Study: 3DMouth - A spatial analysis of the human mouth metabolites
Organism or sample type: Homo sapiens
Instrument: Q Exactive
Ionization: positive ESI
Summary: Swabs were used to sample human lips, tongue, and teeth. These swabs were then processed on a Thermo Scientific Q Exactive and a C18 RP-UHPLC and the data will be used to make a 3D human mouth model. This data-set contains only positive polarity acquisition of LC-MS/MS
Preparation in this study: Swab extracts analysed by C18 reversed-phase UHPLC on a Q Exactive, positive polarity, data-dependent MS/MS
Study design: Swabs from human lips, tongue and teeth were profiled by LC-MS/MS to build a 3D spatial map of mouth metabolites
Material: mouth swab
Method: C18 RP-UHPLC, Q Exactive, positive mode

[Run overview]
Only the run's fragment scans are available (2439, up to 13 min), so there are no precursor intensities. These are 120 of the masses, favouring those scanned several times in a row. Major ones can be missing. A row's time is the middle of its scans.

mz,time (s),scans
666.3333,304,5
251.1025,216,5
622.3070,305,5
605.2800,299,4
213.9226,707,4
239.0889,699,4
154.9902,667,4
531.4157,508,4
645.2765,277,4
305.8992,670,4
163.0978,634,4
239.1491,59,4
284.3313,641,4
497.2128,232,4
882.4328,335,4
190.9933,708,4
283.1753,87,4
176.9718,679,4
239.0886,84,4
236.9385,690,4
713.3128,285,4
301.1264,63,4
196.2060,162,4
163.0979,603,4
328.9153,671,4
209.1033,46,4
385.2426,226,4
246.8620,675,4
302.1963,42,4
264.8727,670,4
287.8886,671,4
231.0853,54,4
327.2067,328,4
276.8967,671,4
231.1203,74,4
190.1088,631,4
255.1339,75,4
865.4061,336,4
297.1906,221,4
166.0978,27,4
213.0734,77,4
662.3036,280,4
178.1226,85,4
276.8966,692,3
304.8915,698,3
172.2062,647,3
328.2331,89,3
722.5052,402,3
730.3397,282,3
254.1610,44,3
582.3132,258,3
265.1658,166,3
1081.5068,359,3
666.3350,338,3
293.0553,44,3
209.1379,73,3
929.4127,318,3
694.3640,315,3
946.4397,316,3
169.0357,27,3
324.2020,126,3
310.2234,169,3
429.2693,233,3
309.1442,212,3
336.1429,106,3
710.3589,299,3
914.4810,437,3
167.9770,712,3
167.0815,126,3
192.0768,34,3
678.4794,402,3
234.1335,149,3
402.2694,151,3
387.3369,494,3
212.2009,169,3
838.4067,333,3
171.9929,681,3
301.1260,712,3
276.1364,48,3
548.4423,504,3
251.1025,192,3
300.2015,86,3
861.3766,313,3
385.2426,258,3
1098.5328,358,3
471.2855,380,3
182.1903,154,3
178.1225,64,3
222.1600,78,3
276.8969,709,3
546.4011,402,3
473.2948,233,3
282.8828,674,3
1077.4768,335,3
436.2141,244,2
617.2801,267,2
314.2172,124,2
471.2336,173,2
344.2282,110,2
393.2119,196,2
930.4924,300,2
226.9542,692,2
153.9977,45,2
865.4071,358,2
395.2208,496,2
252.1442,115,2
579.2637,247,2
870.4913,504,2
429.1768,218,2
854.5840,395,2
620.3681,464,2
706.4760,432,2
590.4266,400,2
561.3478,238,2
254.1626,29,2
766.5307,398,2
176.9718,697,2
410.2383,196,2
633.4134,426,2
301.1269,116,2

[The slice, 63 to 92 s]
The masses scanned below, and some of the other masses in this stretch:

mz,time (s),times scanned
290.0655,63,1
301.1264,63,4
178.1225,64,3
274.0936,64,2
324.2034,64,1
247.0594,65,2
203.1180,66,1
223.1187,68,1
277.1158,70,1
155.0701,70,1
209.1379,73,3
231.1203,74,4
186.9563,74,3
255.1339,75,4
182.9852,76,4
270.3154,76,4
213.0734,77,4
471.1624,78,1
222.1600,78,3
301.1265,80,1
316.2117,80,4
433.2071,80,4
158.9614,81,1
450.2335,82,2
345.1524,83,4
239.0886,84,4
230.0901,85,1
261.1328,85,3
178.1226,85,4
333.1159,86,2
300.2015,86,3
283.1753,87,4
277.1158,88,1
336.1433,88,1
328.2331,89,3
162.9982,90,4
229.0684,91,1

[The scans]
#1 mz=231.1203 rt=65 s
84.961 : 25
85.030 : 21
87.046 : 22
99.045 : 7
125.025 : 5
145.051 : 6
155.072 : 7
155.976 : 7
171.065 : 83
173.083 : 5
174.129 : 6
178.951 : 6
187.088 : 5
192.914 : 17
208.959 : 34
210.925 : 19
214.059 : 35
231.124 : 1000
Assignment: Tentative composition C9H20NaO5+. This scan alone may not settle the call.

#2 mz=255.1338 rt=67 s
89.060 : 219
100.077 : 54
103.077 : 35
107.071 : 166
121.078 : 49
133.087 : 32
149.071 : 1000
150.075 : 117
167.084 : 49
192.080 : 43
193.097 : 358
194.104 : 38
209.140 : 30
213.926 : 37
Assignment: Tentatively Cc1ccc(NC(=O)OCCOCCO)cc1N or a related isomer (C12H18N2O4, [M+H]+). Estimated probability 0.51. Likely class: Benzene and substituted derivatives.
Possible structures for C12H18N2O4 [M+H]+ (probability): Cc1ccc(NC(=O)OCCOCCO)cc1N: 0.39 | Cc1ccc(N)cc1NC(=O)OCCOCCO: 0.21 | Cc1c(N)cccc1NC(=O)OCCOCCO: 0.15 | none of these: 0.25
Peak formulas, by exact mass: 89.060 = C4H9O2+ | 100.077 = C5H10NO+ | 107.071 = C4H11O3+ | 121.078 = C7H9N2+ | 149.071 = C8H9N2O+ | 167.084 = C8H11N2O2+ (loss of C4H8O2) | 193.097 = C10H13N2O2+ (loss of C2H6O2)

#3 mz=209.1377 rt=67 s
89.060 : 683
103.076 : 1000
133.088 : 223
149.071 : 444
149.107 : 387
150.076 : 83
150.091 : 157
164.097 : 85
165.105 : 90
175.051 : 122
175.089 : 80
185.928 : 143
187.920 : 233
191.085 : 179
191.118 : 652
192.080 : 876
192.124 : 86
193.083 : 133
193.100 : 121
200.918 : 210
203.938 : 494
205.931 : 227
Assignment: [M+H]+ of C9H20O5, probably COCCOCCOCCOCCO. Some main peaks are unassigned, so the spectrum may be mixed.

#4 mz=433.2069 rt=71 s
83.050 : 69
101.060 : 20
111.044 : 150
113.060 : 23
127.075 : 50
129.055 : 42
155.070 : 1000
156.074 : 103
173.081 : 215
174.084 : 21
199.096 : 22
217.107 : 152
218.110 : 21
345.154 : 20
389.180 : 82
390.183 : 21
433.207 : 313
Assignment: Tentatively 1,4,7,14,17,20-hexaoxacyclohexacosane-8,13,21,26-tetrone, O=C1CCCCC(=O)OCCOCCOC(=O)CCCCC(=O)OCCOCCO1 (C20H32O10, [M+H]+). Estimated probability 0.67. Likely class: Carboxylic acids and derivatives.
Possible structures for C20H32O10 [M+H]+ (probability): 1,4,7,14,17,20-hexaoxacyclohexacosane-8,13,21,26-tetrone, O=C1CCCCC(=O)OCCOCCOC(=O)CCCCC(=O)OCCOCCO1: 0.67 | none of these: 0.33
Peak formulas, by exact mass: 83.050 = C5H7O+ | 111.044 = C6H7O2+ | 127.075 = C7H11O2+ | 129.055 = C6H9O3+ | 389.180 = C18H29O9+ (loss of C2H4O) | 433.207 = precursor

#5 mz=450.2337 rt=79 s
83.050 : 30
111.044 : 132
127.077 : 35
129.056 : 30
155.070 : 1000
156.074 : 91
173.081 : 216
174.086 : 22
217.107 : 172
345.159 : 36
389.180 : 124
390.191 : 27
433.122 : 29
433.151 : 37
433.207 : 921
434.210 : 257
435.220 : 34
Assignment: [M+NH4]+ of C20H32O10, probably 1,4,7,14,17,20-hexaoxacyclohexacosane-8,13,21,26-tetrone, O=C1CCCCC(=O)OCCOCCOC(=O)CCCCC(=O)OCCOCCO1. Estimated probability 0.74. Likely class: Carboxylic acids and derivatives.
Possible structures for C20H32O10 [M+NH4]+ (probability): 1,4,7,14,17,20-hexaoxacyclohexacosane-8,13,21,26-tetrone, O=C1CCCCC(=O)OCCOCCOC(=O)CCCCC(=O)OCCOCCO1: 0.74 | none of these: 0.26
Peak formulas, by exact mass: 111.044 = C6H7O2+ | 389.180 = C18H29O9+ (loss of C2H7NO) | 433.207 = C20H33O10+ (loss of NH3)

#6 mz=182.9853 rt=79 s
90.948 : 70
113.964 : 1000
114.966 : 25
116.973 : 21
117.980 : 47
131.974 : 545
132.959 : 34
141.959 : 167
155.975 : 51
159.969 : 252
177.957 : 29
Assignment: Likely inorganic or metal-containing ion. Estimated probability 0.80.

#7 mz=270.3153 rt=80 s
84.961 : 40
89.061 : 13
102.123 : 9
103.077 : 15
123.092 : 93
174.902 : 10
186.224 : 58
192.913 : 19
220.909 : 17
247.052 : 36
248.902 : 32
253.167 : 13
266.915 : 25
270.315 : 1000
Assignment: Tentative composition C18H40N+. This scan alone may not settle the call.

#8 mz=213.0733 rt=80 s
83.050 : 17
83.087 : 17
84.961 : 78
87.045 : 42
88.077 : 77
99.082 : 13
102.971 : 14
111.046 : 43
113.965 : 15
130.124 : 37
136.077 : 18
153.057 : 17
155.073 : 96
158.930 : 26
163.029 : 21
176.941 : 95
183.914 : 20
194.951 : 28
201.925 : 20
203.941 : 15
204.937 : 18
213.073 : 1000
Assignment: Tentative composition C8H14NaO5+. This scan alone may not settle the call.

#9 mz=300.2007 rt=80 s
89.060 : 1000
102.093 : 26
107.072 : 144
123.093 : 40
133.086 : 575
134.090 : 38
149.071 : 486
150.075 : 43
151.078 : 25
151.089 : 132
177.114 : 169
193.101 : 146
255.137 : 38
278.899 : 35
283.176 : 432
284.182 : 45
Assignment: [M+NH4]+ of C12H26O7, probably Hexaethylene glycol, OCCOCCOCCOCCOCCOCCO. Estimated probability 0.79.
Possible structures for C12H26O7 [M+NH4]+ (probability): Hexaethylene glycol, OCCOCCOCCOCCOCCOCCO: 0.79 | none of these: 0.21
Peak formulas, by exact mass: 89.060 = C4H9O2+ from *CCOCCO | 107.072 = C4H11O3+ from *OCCOCCO | 283.176 = C12H27O7+ (loss of NH3)

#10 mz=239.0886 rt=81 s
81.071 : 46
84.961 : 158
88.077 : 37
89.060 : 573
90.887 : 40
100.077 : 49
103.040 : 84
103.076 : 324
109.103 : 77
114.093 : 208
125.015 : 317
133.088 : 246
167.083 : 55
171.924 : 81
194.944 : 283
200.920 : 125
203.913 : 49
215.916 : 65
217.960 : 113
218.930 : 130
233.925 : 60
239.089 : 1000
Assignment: The ion is C10H16NaO5+. Another ion of the same compound would help confirm this.

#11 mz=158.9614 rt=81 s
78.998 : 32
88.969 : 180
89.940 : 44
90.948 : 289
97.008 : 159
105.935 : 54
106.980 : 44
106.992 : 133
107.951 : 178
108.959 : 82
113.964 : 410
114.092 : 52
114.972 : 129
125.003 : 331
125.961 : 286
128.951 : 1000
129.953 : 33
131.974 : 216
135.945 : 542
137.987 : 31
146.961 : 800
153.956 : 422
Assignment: Likely salt cluster ion. Estimated probability 0.80.

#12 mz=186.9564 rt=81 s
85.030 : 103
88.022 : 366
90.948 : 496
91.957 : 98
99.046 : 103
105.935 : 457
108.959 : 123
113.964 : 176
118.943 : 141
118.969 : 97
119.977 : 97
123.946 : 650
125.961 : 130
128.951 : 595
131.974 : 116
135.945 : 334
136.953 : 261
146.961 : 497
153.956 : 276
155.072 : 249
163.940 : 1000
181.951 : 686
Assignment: Likely inorganic or metal-containing ion. Estimated probability 0.80.

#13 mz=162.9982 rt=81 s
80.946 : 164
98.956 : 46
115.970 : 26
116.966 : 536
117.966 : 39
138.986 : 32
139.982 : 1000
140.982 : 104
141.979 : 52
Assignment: Likely inorganic or metal-containing ion. Estimated probability 0.80.

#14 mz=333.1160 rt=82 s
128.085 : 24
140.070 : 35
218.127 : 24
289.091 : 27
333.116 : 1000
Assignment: Tentative composition C12H22NaO9+. This scan alone may not settle the call.

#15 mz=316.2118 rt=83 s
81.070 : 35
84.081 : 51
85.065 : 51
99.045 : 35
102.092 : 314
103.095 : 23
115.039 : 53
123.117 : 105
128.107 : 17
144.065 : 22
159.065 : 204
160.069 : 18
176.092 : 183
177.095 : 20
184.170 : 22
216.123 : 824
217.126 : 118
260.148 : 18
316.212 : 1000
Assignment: Tentatively COC(=O)CCC(=O)OCCN1C(C)(C)CC(O)CC1(C)C (C16H29NO5, [M+H]+). Estimated probability 0.65.
Possible structures for C16H29NO5 [M+H]+ (probability): COC(=O)CCC(=O)OCCN1C(C)(C)CC(O)CC1(C)C: 0.65 | C=C(CC(=O)OC)OOCCN1C(C)(C)CC(O)CC1(C)C: 0.06 | COC(=O)CCC(=O)OCCN1C(C)(C)CCC(O)C1(C)C: 0.03 | none of these: 0.26
Peak formulas, by exact mass: 81.070 = C6H9+ | 84.081 = C5H10N+ | 85.065 = C5H9O+ | 99.045 = C5H7O2+ | 102.092 = C5H12NO+ | 115.039 = C5H7O3+ | 123.117 = C9H15+ | 159.065 = C7H11O4+ | 176.092 = C7H14NO4+ | 216.123 = C10H18NO4+ | 316.212 = precursor

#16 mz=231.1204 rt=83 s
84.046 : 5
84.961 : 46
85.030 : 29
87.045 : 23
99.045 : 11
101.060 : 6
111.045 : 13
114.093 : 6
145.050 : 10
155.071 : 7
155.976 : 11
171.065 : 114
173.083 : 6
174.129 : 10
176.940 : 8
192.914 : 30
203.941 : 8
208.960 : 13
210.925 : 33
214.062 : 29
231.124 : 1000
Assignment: This mass peaks at the same time as that of scan 3, and together they fit one molecule, C9H20O5, as [M+H]+ there and [M+Na]+ here. So this ion is probably C9H20NaO5+.

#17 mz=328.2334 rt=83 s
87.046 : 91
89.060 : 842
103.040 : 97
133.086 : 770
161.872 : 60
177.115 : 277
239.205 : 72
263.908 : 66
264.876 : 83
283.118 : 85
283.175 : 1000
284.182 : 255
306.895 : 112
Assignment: Tentative composition C14H34NO7+. Estimated probability 0.90. Likely class: Organooxygen compounds.
Peak formulas, by exact mass: 87.046 = C4H7O2+ | 89.060 = C4H9O2+ | 103.040 = C4H7O3+ | 283.175 = C12H27O7+ (loss of C2H7N)

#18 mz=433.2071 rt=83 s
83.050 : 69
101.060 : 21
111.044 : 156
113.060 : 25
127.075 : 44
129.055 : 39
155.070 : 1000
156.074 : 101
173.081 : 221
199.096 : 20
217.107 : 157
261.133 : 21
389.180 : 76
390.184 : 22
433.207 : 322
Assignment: Tentatively 1,4,7,14,17,20-hexaoxacyclohexacosane-8,13,21,26-tetrone, O=C1CCCCC(=O)OCCOCCOC(=O)CCCCC(=O)OCCOCCO1 (C20H32O10, [M+H]+). Estimated probability 0.67. Likely class: Carboxylic acids and derivatives.
Possible structures for C20H32O10 [M+H]+ (probability): 1,4,7,14,17,20-hexaoxacyclohexacosane-8,13,21,26-tetrone, O=C1CCCCC(=O)OCCOCCOC(=O)CCCCC(=O)OCCOCCO1: 0.67 | none of these: 0.33
Peak formulas, by exact mass: 83.050 = C5H7O+ | 111.044 = C6H7O2+ | 127.075 = C7H11O2+ | 389.180 = C18H29O9+ (loss of C2H4O) | 433.207 = precursor

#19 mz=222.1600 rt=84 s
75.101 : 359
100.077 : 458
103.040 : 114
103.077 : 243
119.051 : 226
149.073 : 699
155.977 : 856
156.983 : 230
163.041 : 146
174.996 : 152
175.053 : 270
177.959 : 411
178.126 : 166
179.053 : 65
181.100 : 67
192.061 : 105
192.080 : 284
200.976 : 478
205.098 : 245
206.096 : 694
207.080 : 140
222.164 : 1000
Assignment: Formula: undetermined. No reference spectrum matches.

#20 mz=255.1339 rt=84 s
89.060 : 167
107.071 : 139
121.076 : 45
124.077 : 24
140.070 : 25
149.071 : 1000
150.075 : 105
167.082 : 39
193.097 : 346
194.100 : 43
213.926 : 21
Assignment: Tentatively Cc1ccc(NC(=O)OCCOCCO)cc1N or a related isomer (C12H18N2O4, [M+H]+). Estimated probability 0.51. Likely class: Benzene and substituted derivatives.
Possible structures for C12H18N2O4 [M+H]+ (probability): Cc1ccc(NC(=O)OCCOCCO)cc1N: 0.39 | Cc1ccc(N)cc1NC(=O)OCCOCCO: 0.21 | Cc1c(N)cccc1NC(=O)OCCOCCO: 0.15 | none of these: 0.25
Peak formulas, by exact mass: 89.060 = C4H9O2+ | 107.071 = C4H11O3+ | 121.076 = C7H9N2+ | 149.071 = C8H9N2O+ | 193.097 = C10H13N2O2+ (loss of C2H6O2)

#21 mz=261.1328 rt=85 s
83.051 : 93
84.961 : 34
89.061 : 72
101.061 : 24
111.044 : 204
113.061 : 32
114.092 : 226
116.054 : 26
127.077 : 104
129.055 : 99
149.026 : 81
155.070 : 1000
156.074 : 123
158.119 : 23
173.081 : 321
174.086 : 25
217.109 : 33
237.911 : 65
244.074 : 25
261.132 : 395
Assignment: Probably not a sample metabolite as such: magnesium adduct ion, MgC12H19N3O2+. Estimated probability 0.65.

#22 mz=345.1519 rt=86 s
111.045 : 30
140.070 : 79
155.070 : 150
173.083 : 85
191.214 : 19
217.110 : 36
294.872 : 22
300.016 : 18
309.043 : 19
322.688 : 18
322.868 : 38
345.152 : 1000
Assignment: Tentative composition C14H26NaO8+. Another ion of the same compound would help confirm this. Estimated probability 0.85.
Peak formulas, by exact mass: 111.045 = C6H7O2+ | 345.152 = precursor

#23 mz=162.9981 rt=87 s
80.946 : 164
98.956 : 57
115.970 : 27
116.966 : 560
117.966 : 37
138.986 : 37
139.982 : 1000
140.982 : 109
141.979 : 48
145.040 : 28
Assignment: Likely inorganic or metal-containing ion. Estimated probability 0.80.

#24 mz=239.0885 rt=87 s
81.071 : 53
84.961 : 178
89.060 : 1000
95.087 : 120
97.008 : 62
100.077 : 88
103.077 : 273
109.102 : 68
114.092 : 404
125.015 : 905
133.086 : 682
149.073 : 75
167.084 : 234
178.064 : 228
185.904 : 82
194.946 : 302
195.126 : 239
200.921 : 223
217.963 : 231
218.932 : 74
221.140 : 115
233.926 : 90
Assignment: Low-mass fragments fit 109.102 C8H13+, 95.087 C7H11+, 89.060 C4H9O2+, 81.071 C6H9+. Formula: undetermined. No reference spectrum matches.

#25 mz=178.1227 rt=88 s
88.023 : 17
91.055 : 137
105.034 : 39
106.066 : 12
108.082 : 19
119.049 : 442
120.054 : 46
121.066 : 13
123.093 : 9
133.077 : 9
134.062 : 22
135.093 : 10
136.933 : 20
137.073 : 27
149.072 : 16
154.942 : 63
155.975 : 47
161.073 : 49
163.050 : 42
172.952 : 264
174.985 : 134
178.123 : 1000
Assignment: The ion is C11H16NO+.

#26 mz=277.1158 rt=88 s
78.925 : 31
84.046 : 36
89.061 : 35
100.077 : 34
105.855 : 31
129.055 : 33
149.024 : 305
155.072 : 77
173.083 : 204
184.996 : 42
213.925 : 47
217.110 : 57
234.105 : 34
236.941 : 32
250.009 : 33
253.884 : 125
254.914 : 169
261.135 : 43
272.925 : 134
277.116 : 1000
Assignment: Tentatively Cc1ccc(NC(=O)OCCOCCO)cc1N or a related isomer (C12H18N2O4, [M+Na]+). Estimated probability 0.50. Likely class: Benzene and substituted derivatives. Another ion of the same compound would help confirm this.
Peak formulas, by exact mass: 84.046 = C4H6NO+ | 89.061 = C4H9O2+ | 100.077 = C5H10NO+ | 129.055 = C6H9O3+ | 149.024 = C8H5O3+ | 277.116 = precursor

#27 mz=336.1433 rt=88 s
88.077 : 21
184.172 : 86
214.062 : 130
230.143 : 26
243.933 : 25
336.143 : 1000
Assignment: Likely formula C16H19N5O2 ([M+Na]+, ion C16H19N5NaO2+). This scan alone may not settle the call. Estimated probability 0.81.
Peak formulas, by exact mass: 88.077 = C4H10NO+ | 230.143 = C12H16N5+ | 336.143 = precursor

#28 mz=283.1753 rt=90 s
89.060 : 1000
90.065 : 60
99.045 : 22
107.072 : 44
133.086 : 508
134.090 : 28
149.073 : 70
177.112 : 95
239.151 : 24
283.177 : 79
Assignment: Comes out with scan 9, and together they fit one molecule, C12H26O7, as [M+NH4]+ there and [M+H]+ here. Putatively Hexaethylene glycol (C12H26O7, [M+H]+): C(COCCOCCOCCOCCO)OCCO. Belongs to Organic oxygen compounds / Organooxygen compounds.
Peak formulas, by exact mass: 89.060 = C4H9O2+ from *CCOCCO | 177.112 = C8H17O4+ from *CCOCCOCCOCCO | 239.151 = C10H23O6+ (loss of C2H4O) | 283.177 = precursor

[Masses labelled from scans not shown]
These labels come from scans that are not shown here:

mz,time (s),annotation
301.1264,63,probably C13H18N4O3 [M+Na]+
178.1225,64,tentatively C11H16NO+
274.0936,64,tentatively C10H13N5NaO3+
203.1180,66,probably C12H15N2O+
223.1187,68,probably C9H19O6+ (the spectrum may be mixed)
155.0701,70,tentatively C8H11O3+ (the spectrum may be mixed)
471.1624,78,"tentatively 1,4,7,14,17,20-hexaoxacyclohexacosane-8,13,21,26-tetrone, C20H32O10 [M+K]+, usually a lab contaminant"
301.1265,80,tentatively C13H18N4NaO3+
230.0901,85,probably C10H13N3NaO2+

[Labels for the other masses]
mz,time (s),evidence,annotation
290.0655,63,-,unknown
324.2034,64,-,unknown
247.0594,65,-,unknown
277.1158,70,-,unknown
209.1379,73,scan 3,"likely COCCOCCOCCOCCO, C9H20O5 [M+H]+ (the spectrum may be mixed), usually a lab contaminant"
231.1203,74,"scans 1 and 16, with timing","probably [M+Na]+ of the molecule that gives 209.1379 (likely COCCOCCOCCOCCO), usually a lab contaminant"
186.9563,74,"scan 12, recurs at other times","probably an inorganic or metal-containing ion (perhaps background, or a peak's tail)"
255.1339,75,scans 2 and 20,"tentatively Cc1ccc(NC(=O)OCCOCCO)cc1N or an isomer, C12H18N2O4 [M+H]+"
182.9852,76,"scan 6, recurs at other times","probably an inorganic or metal-containing ion (perhaps background, or a peak's tail)"
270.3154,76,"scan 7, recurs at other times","tentatively C18H40N+ (perhaps background, or a peak's tail)"
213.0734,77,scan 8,tentatively C8H14NaO5+
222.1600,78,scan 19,unknown
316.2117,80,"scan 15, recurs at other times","tentatively COC(=O)CCC(=O)OCCN1C(C)(C)CC(O)CC1(C)C, C16H29NO5 [M+H]+, usually a lab contaminant (perhaps background, or a peak's tail)"
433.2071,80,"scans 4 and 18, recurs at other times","tentatively 1,4,7,14,17,20-hexaoxacyclohexacosane-8,13,21,26-tetrone, C20H32O10 [M+H]+, usually a lab contaminant (perhaps background, or a peak's tail)"
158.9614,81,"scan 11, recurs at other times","probably a salt cluster ion (perhaps background, or a peak's tail)"
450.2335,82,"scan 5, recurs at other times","likely 1,4,7,14,17,20-hexaoxacyclohexacosane-8,13,21,26-tetrone, C20H32O10 [M+NH4]+, usually a lab contaminant (perhaps background, or a peak's tail)"
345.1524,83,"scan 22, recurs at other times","tentatively C14H26NaO8+ (perhaps background, or a peak's tail)"
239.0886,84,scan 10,probably C10H16NaO5+
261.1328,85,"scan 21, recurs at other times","probably a magnesium adduct ion (perhaps background, or a peak's tail)"
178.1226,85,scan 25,probably C11H16NO+
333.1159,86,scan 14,tentatively C12H22NaO9+
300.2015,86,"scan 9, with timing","probably [M+NH4]+ of the molecule that gives 283.1753 (putatively Hexaethylene glycol), usually a lab contaminant"
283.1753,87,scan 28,"putatively Hexaethylene glycol, C12H26O7 [M+H]+, usually a lab contaminant"
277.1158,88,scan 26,"tentatively Cc1ccc(NC(=O)OCCOCCO)cc1N or an isomer, C12H18N2O4 [M+Na]+"
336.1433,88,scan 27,probably C16H19N5O2 [M+Na]+
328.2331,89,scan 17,tentatively C14H34NO7+
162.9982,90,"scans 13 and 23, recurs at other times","probably an inorganic or metal-containing ion (perhaps background, or a peak's tail)"
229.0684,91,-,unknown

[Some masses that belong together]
- At 73 s, 2 masses probably come from one molecule, likely COCCOCCOCCOCCO (C9H20O5), usually a lab contaminant: 209.1379 [M+H]+ and 231.1203 [M+Na]+.
- At 87 s, 2 masses probably come from one molecule, putatively Hexaethylene glycol (C12H26O7), usually a lab contaminant: 283.1753 [M+H]+ and 300.2015 [M+NH4]+.